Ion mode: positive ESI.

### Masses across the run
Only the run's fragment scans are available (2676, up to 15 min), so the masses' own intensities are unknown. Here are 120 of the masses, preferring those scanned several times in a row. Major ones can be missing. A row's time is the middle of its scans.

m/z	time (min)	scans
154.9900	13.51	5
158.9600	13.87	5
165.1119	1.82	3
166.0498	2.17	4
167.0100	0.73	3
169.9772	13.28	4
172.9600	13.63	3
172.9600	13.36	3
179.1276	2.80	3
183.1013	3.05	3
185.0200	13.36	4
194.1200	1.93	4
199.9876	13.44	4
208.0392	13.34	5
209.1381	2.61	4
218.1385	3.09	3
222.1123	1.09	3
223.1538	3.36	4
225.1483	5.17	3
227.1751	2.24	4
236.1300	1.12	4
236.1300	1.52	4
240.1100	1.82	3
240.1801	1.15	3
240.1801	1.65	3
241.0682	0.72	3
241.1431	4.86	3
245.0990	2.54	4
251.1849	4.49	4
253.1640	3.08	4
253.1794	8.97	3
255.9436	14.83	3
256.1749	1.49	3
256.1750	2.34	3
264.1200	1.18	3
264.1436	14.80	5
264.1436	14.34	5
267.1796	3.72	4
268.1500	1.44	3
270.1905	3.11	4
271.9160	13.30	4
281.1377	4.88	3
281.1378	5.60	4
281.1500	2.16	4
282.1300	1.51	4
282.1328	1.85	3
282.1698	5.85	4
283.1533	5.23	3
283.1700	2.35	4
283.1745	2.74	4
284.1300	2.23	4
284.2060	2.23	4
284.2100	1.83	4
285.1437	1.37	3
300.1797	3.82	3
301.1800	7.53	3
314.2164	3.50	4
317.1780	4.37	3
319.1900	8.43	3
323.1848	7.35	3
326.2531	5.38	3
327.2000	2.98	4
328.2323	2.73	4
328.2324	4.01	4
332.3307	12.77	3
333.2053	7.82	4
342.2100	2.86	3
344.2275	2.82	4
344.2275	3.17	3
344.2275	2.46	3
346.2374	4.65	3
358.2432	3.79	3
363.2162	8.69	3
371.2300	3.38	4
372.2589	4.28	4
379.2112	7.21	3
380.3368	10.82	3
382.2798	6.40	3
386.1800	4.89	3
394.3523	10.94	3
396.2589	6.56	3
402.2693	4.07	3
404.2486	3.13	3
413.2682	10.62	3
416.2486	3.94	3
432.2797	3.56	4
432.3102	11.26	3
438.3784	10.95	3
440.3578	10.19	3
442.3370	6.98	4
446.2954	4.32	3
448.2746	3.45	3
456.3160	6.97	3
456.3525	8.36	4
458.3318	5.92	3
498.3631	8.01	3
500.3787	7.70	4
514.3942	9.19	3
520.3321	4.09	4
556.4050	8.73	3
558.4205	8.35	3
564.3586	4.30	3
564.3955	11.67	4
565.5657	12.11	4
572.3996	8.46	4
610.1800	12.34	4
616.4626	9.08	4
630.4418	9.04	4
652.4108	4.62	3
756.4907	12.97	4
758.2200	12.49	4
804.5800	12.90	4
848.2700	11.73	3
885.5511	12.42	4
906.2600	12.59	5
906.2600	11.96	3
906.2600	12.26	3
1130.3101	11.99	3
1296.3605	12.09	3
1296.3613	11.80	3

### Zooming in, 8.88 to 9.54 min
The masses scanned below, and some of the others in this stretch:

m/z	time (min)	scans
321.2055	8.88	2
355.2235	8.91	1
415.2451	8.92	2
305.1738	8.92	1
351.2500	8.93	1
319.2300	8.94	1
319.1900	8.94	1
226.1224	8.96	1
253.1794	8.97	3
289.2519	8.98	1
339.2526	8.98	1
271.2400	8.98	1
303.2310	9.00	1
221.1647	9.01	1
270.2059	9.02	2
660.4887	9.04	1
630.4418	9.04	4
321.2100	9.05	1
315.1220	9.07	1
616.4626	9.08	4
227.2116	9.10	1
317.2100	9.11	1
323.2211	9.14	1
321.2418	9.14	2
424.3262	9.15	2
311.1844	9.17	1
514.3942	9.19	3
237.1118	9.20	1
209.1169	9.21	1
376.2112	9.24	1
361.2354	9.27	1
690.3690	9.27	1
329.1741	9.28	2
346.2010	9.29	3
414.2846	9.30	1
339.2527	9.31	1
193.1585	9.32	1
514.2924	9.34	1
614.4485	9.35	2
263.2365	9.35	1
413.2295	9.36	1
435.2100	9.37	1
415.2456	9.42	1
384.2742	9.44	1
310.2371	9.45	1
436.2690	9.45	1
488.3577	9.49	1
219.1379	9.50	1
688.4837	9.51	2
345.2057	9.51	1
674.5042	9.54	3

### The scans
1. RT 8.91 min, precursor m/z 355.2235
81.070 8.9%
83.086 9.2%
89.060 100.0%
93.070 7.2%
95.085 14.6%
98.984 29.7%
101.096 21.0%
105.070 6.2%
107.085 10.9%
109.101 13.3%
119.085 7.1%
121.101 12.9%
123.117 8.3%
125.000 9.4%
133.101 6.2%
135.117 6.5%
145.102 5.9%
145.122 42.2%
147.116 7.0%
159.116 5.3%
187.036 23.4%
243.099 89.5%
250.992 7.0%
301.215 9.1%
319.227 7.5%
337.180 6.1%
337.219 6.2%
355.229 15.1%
C16H36O6P+; most likely C16H35O6P as [M+H]+. No structure assigned. (p = 0.82). Class: Organic phosphoric acids and derivatives.
Annotated peaks:
81.070: C6H9+
83.086: C6H11+
89.060: C4H9O2+
93.070: C7H9+
95.085: C7H11+
98.984: H4O4P+
101.096: C6H13O+
105.070: C8H9+
107.085: C8H11+
109.101: C8H13+
119.085: C9H11+
123.117: C9H15+
125.000: C2H6O4P+
135.117: C10H15+
145.122: C8H17O2+
147.116: C11H15+
187.036: C4H12O6P+
243.099: C8H20O6P+
Ranked candidates for C16H35O6P [M+H]+:
2-(2-butoxyethoxy)ethyl octyl hydrogen phosphate, CCCCCCCCOP(=O)(O)OCCOCCOCCCC, p=0.10
none of these, p=0.90

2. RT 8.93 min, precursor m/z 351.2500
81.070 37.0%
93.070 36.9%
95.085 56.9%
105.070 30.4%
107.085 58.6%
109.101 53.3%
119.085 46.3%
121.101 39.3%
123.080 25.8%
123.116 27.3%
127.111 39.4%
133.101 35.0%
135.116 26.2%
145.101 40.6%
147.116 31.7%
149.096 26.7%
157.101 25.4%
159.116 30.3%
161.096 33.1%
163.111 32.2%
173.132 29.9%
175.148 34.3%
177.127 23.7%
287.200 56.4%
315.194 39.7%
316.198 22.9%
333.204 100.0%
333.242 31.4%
Fragments with one fitting formula: 149.096 C10H13O+, 147.116 C11H15+, 135.116 C10H15+, 127.111 C8H15O+, 123.116 C9H15+, 123.080 C8H11O+, 119.085 C9H11+, 109.101 C8H13+, 107.085 C8H11+, 105.070 C8H9+, 95.085 C7H11+, 93.070 C7H9+, 81.070 C6H9+.

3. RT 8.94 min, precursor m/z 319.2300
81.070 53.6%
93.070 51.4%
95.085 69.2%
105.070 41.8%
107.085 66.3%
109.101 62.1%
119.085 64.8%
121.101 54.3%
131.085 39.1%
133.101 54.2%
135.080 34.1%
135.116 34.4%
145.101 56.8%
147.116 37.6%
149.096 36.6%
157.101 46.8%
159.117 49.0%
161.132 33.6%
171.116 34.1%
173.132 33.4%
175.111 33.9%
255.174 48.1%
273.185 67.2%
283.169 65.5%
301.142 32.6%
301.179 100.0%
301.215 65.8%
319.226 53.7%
Fragments with one fitting formula: 119.085 C9H11+, 109.101 C8H13+, 107.085 C8H11+, 105.070 C8H9+, 95.085 C7H11+, 93.070 C7H9+, 81.070 C6H9+.

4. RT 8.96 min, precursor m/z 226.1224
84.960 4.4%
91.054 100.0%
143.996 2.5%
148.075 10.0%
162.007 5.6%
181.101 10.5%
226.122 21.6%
C15H16NO+; most likely C15H15NO as [M+H]+. No structure assigned. (p = 0.99).
Annotated peaks:
91.054: C7H7+
148.075: C9H10NO+
181.101: C14H13+
226.122: C15H16NO+ precursor
Ranked candidates for C15H15NO [M+H]+:
N,N-dibenzylformamide, O=CN(Cc1ccccc1)Cc1ccccc1, p=0.35
N-Benzyl-2-phenylacetamide, O=C(Cc1ccccc1)NCc1ccccc1, p=0.12
none of these, p=0.53

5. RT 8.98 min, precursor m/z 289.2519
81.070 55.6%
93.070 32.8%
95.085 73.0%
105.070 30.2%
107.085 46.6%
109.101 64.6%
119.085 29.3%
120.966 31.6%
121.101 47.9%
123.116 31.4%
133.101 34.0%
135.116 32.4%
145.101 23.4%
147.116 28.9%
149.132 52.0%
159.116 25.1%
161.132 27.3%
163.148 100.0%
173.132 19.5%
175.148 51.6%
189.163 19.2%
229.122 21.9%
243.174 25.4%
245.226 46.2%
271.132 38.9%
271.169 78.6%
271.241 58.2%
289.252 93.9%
Composition C20H33O+; not identified further. (p = 1.00).
Annotated peaks:
81.070: C6H9+
93.070: C7H9+
95.085: C7H11+
105.070: C8H9+
107.085: C8H11+
109.101: C8H13+
119.085: C9H11+
123.116: C9H15+
135.116: C10H15+
147.116: C11H15+
149.132: C11H17+
161.132: C12H17+
163.148: C12H19+
173.132: C13H17+
175.148: C13H19+
189.163: C14H21+
245.226: C18H29+
271.241: C20H31+
289.252: C20H33O+ precursor

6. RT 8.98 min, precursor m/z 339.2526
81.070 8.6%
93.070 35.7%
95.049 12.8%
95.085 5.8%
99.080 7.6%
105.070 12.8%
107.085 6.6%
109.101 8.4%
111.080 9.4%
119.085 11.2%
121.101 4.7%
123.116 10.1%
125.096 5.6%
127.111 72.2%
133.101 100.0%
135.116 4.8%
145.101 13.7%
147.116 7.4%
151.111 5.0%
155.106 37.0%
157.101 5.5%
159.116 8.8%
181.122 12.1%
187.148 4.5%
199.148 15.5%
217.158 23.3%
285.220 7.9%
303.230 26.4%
C20H35O4+; most likely C20H34O4 as [M+H]+. No structure assigned. (p = 0.77).
Annotated peaks:
81.070: C6H9+
93.070: C7H9+
95.049: C6H7O+
95.085: C7H11+
99.080: C6H11O+
105.070: C8H9+
107.085: C8H11+
109.101: C8H13+
111.080: C7H11O+
119.085: C9H11+
123.116: C9H15+
125.096: C8H13O+
127.111: C8H15O+
135.116: C10H15+
147.116: C11H15+
151.111: C10H15O+
155.106: C9H15O2+
157.101: C12H13+
181.122: C11H17O2+
285.220: C20H29O+
303.230: C20H31O2+

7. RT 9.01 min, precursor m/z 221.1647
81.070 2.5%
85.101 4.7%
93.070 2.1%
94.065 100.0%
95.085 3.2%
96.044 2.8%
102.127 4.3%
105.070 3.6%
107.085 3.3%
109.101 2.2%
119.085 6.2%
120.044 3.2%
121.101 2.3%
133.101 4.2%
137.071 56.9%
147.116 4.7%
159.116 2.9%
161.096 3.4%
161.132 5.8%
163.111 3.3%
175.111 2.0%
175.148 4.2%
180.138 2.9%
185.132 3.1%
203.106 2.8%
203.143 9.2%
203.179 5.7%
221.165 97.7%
C13H21N2O+; most likely C13H20N2O as [M+H]+. No structure assigned. (p = 1.00). Class: Benzene and substituted derivatives.
Annotated peaks:
85.101: C6H13+
94.065: C6H8N+
102.127: C6H16N+
119.085: C9H11+
137.071: C7H9N2O+
147.116: C11H15+
161.132: C12H17+
221.165: C13H21N2O+ precursor

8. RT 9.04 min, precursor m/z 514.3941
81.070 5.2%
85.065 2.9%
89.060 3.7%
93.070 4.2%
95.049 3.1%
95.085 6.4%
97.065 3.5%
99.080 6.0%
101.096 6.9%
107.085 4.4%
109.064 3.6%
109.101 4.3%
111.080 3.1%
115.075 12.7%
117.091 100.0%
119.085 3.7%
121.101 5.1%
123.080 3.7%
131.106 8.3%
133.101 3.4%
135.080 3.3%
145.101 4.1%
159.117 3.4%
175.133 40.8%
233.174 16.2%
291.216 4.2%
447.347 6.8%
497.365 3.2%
C25H56NO9+; most likely C25H52O9 as [M+NH4]+. No structure assigned. (p = 0.94). Class: Organooxygen compounds.
Annotated peaks:
81.070: C6H9+
93.070: C7H9+
95.085: C7H11+
99.080: C6H11O+
101.096: C6H13O+
107.085: C8H11+
109.101: C8H13+
115.075: C6H11O2+
117.091: C6H13O2+
131.106: C7H15O2+
175.133: C9H19O3+
233.174: C12H25O4+

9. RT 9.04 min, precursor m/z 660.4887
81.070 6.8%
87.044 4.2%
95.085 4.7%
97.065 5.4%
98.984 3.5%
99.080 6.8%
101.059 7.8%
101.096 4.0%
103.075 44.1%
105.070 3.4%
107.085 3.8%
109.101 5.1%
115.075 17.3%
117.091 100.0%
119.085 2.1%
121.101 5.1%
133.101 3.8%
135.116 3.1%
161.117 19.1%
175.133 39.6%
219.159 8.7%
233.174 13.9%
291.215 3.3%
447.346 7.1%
C32H70NO12+; most likely C32H66O12 as [M+NH4]+. No structure assigned. (p = 0.97).
Annotated peaks:
81.070: C6H9+
87.044: C4H7O2+
95.085: C7H11+
97.065: C6H9O+
99.080: C6H11O+
101.059: C5H9O2+
103.075: C5H11O2+
109.101: C8H13+
115.075: C6H11O2+
117.091: C6H13O2+
161.117: C8H17O3+
175.133: C9H19O3+
219.159: C11H23O4+
233.174: C12H25O4+
Ranked candidates for C32H66O12 [M+NH4]+:
CC(O)COC(C)COC(C)COC(C)COC(C)COC(C)COC(C)COC(C)COC(C)COC(C)COCCO (in silico), p=0.08
CC(CO)OCC(C)OCC(C)OCC(C)OCC(C)OCC(C)OCC(C)OCC(C)OCC(C)OCC(C)OCCO (in silico), p=0.06
CCOCC(O)COC(C)COC(C)COC(C)COC(C)COC(C)COC(C)COC(C)COC(C)COC(C)CO, p=0.04
none of these, p=0.82

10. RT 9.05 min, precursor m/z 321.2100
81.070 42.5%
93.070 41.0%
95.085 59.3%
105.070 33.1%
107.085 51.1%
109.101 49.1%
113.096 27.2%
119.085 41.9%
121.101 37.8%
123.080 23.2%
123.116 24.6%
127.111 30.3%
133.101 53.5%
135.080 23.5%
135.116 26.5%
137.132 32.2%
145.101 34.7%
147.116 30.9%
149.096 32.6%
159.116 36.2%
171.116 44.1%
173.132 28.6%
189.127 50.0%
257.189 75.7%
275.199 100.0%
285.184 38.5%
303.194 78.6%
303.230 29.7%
Fragments with one fitting formula: 173.132 C13H17+, 171.116 C13H15+, 147.116 C11H15+, 137.132 C10H17+, 135.116 C10H15+, 127.111 C8H15O+, 123.116 C9H15+, 119.085 C9H11+, 113.096 C7H13O+, 109.101 C8H13+, 107.085 C8H11+, 105.070 C8H9+, 95.085 C7H11+, 93.070 C7H9+, 81.070 C6H9+.

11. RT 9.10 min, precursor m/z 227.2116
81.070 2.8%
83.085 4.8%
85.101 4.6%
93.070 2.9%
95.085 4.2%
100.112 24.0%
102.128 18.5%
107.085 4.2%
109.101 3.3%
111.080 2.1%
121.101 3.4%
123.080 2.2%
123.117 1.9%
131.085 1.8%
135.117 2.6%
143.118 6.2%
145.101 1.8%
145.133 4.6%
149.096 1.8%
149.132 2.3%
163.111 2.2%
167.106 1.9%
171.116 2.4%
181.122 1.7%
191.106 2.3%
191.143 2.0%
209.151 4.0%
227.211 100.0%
C13H27N2O+; most likely C13H26N2O as [M+H]+. No structure assigned. (p = 0.98).
Annotated peaks:
81.070: C6H9+
83.085: C6H11+
85.101: C6H13+
93.070: C7H9+
95.085: C7H11+
100.112: C6H14N+
102.128: C6H16N+
107.085: C8H11+
109.101: C8H13+
111.080: C7H11O+
123.080: C8H11O+
123.117: C9H15+
135.117: C10H15+
143.118: C7H15N2O+
145.133: C7H17N2O+
149.132: C11H17+
227.211: C13H27N2O+ precursor

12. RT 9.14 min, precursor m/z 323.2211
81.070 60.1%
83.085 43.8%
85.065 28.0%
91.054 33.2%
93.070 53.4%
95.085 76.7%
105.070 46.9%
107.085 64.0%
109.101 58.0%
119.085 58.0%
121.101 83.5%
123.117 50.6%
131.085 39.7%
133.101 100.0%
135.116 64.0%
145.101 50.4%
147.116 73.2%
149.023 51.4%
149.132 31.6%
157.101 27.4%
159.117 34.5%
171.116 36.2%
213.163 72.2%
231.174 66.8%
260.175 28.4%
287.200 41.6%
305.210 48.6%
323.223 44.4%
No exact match. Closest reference: FA 18:3;O ([M+H-H2O]+ 277.2162), shifted by +46.0055 (+CH2O2). Ion formula C19H31O4+. Treat the relationship as a lead only.
Annotated peaks:
81.070: C6H9+
83.085: C6H11+
91.054: C7H7+
93.070: C7H9+
95.085: C7H11+
105.070: C8H9+
107.085: C8H11+
109.101: C8H13+
119.085: C9H11+
123.117: C9H15+
131.085: C10H11+
135.116: C10H15+
147.116: C11H15+
149.132: C11H17+
171.116: C13H15+
213.163: C16H21+
231.174: C16H23O+
287.200: C19H27O2+
305.210: C19H29O3+
323.223: C19H31O4+ precursor

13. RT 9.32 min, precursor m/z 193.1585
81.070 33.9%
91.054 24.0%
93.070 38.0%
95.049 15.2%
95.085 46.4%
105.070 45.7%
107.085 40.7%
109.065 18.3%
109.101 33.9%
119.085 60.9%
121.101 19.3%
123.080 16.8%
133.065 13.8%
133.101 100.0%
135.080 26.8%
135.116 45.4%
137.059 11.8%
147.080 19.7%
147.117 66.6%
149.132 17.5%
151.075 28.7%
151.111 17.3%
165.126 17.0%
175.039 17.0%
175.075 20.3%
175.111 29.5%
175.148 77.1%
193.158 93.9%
Composition C13H21O+; not identified further. Possibly formed in the source. (p = 1.00).
Annotated peaks:
81.070: C6H9+
91.054: C7H7+
93.070: C7H9+
95.049: C6H7O+
95.085: C7H11+
105.070: C8H9+
107.085: C8H11+
109.065: C7H9O+
109.101: C8H13+
119.085: C9H11+
123.080: C8H11O+
135.080: C9H11O+
135.116: C10H15+
147.117: C11H15+
149.132: C11H17+
151.111: C10H15O+
165.126: C11H17O+
175.148: C13H19+
193.158: C13H21O+ precursor

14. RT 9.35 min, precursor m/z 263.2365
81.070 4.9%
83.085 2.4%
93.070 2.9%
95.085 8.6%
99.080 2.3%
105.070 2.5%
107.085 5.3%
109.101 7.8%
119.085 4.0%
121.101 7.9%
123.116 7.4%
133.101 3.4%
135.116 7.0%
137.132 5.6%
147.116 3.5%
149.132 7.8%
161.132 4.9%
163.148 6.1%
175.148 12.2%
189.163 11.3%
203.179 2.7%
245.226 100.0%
Composition C18H31O+; not identified further. (p = 1.00).
Annotated peaks:
81.070: C6H9+
95.085: C7H11+
107.085: C8H11+
109.101: C8H13+
123.116: C9H15+
135.116: C10H15+
137.132: C10H17+
149.132: C11H17+
161.132: C12H17+
163.148: C12H19+
175.148: C13H19+
189.163: C14H21+
245.226: C18H29+

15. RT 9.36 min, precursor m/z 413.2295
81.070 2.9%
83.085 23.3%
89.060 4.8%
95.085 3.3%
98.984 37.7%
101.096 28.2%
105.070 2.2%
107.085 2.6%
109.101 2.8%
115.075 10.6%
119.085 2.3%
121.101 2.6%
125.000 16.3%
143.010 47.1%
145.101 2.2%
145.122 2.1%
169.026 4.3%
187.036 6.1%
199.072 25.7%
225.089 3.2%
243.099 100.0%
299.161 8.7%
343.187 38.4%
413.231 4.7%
C18H38O8P+; most likely C18H37O8P as [M+H]+. No structure assigned. (p = 0.93).
Annotated peaks:
83.085: C6H11+
89.060: C4H9O2+
98.984: H4O4P+
101.096: C6H13O+
115.075: C6H11O2+
125.000: C2H6O4P+
143.010: C2H8O5P+
169.026: C4H10O5P+
187.036: C4H12O6P+
199.072: C6H16O5P+
243.099: C8H20O6P+
299.161: C12H28O6P+
343.187: C14H32O7P+
413.231: C18H38O8P+ precursor

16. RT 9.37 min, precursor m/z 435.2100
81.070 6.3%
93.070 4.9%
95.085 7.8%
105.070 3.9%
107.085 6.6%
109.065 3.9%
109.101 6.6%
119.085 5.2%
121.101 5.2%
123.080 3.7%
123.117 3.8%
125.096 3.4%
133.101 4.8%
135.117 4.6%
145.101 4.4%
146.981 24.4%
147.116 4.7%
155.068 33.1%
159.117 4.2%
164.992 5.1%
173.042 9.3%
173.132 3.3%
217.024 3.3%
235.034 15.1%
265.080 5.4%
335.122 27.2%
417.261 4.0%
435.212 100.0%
Comes out with scan 15, and together they fit one molecule, C18H37O8P, as [M+H]+ there and [M+Na]+ here. Tentatively bis(2-butoxyethyl) 2-(4-oxobutoxy)ethyl phosphate, CCCCOCCOP(=O)(OCCOCCCC)OCCOCCCC=O or a related isomer (C18H37O8P, [M+Na]+). (p = 0.51). Class: Organic phosphoric acids and derivatives.
Annotated peaks:
81.070: C6H9+
93.070: C7H9+
95.085: C7H11+
105.070: C8H9+
107.085: C8H11+
109.065: C7H9O+
109.101: C8H13+
119.085: C9H11+
123.080: C8H11O+
123.117: C9H15+
125.096: C8H13O+
135.117: C10H15+
146.981: C2H5NaO4P+
147.116: C11H15+
155.068: C6H12NaO3+
164.992: C2H7NaO5P+
173.042: C5H10NaO5+
173.132: C13H17+
217.024: C6H11NaO5P+
235.034: C6H13NaO6P+
265.080: C8H19NaO6P+
335.122: C12H25NaO7P+
435.212: C18H37NaO8P+ precursor
Ranked candidates for C18H37O8P [M+Na]+:
bis(2-butoxyethyl) 2-(4-oxobutoxy)ethyl phosphate, CCCCOCCOP(=O)(OCCOCCCC)OCCOCCCC=O, p=0.43
none of these, p=0.57

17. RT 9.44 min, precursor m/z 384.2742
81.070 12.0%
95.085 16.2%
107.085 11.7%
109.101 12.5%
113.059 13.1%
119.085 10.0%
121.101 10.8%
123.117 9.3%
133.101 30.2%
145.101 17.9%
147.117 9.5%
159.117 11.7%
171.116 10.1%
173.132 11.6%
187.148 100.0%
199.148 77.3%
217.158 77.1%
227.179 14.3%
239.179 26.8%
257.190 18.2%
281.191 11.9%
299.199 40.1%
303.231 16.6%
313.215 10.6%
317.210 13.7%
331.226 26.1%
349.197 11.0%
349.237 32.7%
C21H38NO5+; most likely C21H34O5 as [M+NH4]+. No structure assigned. (p = 0.99).
Annotated peaks:
81.070: C6H9+
95.085: C7H11+
107.085: C8H11+
109.101: C8H13+
113.059: C6H9O2+
119.085: C9H11+
123.117: C9H15+
147.117: C11H15+
171.116: C13H15+
173.132: C13H17+
187.148: C14H19+
199.148: C15H19+
239.179: C18H23+
257.190: C18H25O+
299.199: C20H27O2+
303.231: C20H31O2+
313.215: C21H29O2+
317.210: C20H29O3+
331.226: C21H31O3+
349.237: C21H33O4+

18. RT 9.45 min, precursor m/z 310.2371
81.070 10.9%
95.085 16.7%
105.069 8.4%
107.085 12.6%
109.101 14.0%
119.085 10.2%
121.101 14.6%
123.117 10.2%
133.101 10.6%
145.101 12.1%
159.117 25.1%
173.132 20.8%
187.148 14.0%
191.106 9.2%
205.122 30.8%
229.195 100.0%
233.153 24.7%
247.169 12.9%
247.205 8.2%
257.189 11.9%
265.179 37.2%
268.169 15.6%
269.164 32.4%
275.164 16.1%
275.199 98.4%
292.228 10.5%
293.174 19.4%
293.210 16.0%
Composition C18H32NO3+; not identified further. (p = 0.99).
Annotated peaks:
81.070: C6H9+
95.085: C7H11+
105.069: C8H9+
107.085: C8H11+
109.101: C8H13+
119.085: C9H11+
123.117: C9H15+
229.195: C17H25+
233.153: C15H21O2+
247.169: C16H23O2+
247.205: C17H27O+
257.189: C18H25O+
265.179: C16H25O3+
275.199: C18H27O2+
293.210: C18H29O3+

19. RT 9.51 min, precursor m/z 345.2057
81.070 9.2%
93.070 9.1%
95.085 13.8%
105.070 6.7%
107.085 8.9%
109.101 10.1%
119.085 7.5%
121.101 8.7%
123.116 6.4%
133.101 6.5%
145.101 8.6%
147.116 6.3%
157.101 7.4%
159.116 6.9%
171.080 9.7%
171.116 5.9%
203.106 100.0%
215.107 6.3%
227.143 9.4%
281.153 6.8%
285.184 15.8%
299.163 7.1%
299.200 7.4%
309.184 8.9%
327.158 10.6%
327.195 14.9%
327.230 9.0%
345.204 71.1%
Composition C21H29O4+; not identified further. (p = 1.00). Class: Prenol lipids.
Annotated peaks:
81.070: C6H9+
93.070: C7H9+
95.085: C7H11+
105.070: C8H9+
107.085: C8H11+
109.101: C8H13+
119.085: C9H11+
123.116: C9H15+
147.116: C11H15+
157.101: C12H13+
171.080: C12H11O+
171.116: C13H15+
203.106: C13H15O2+
215.107: C14H15O2+
227.143: C16H19O+
281.153: C19H21O2+
285.184: C19H25O2+
299.163: C19H23O3+
299.200: C20H27O2+
309.184: C21H25O2+
327.195: C21H27O3+
345.204: C21H29O4+ precursor

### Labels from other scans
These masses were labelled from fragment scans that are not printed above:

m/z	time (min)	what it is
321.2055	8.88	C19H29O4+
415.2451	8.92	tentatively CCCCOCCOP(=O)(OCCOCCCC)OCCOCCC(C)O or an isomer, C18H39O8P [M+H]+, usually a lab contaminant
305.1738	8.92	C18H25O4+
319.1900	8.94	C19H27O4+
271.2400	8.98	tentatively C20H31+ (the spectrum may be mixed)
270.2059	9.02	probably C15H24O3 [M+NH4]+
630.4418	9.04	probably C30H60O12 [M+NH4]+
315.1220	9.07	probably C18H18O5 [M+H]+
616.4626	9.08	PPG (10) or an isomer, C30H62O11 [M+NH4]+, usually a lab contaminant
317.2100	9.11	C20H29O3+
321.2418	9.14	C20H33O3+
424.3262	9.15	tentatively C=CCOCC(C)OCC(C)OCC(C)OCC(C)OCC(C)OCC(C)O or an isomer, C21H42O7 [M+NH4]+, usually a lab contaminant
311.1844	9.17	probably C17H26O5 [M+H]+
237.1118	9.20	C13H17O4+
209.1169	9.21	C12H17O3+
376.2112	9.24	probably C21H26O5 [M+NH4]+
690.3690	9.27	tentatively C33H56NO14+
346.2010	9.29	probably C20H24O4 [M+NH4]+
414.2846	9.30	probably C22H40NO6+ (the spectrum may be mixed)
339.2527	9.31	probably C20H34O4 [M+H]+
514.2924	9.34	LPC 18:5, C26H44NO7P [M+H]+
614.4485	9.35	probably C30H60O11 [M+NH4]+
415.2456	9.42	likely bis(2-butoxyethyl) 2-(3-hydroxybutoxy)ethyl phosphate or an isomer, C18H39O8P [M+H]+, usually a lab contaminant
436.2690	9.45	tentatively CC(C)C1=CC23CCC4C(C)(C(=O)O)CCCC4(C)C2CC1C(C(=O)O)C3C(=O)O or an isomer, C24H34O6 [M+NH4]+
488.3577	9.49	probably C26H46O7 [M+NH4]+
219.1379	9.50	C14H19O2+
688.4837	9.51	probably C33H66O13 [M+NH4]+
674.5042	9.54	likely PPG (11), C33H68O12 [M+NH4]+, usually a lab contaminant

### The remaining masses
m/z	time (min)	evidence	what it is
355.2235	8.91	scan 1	probably C16H35O6P [M+H]+
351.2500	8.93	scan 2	unknown
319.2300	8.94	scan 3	unknown
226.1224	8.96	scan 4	probably C15H15NO [M+H]+
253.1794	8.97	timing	probably [M+H]+ of the molecule that gives 270.2059 (C15H24O3)
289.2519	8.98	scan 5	C20H33O+
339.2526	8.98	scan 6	probably C20H34O4 [M+H]+
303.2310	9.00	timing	probably [M+H-2H2O]+ of the molecule that gives 339.2526 (C20H34O4)
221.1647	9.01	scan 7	probably C13H20N2O [M+H]+
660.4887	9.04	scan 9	probably C32H66O12 [M+NH4]+, in a PEG-type series, so probably a contaminant
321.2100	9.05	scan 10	unknown
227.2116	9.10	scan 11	probably C13H26N2O [M+H]+
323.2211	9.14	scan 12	C19H31O4+
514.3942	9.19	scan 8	probably C25H52O9 [M+NH4]+
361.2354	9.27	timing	probably [M+Na]+ of the molecule that gives 339.2527 (C20H34O4)
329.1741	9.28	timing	probably [M+H]+ of the molecule that gives 346.2010 (C20H24O4)
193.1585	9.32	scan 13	C13H21O+
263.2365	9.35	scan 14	C18H31O+
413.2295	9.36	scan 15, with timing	probably [M+H]+ of the molecule that gives 435.2100 (C18H37O8P), usually a lab contaminant
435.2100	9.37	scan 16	tentatively bis(2-butoxyethyl) 2-(4-oxobutoxy)ethyl phosphate or an isomer, C18H37O8P [M+Na]+, usually a lab contaminant
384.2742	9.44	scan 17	probably C21H34O5 [M+NH4]+
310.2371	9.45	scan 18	C18H32NO3+
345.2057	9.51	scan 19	C21H29O4+

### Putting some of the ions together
- At 8.98 min, 2 masses probably come from one molecule, C20H34O4: 339.2526 [M+H]+ and 303.2310 [M+H-2H2O]+.
- At 9.02 min, 2 masses probably come from one molecule, C15H24O3: 270.2059 [M+NH4]+ and 253.1794 [M+H]+.
- At 9.29 min, 2 masses probably come from one molecule, C20H24O4: 346.2010 [M+NH4]+ and 329.1741 [M+H]+.
- At 9.31 min, 2 masses probably come from one molecule, C20H34O4: 339.2527 [M+H]+ and 361.2354 [M+Na]+.
- At 9.37 min, 2 masses probably come from one molecule, tentatively bis(2-butoxyethyl) 2-(4-oxobutoxy)ethyl phosphate or an isomer (C18H37O8P), usually a lab contaminant: 435.2100 [M+Na]+ and 413.2295 [M+H]+.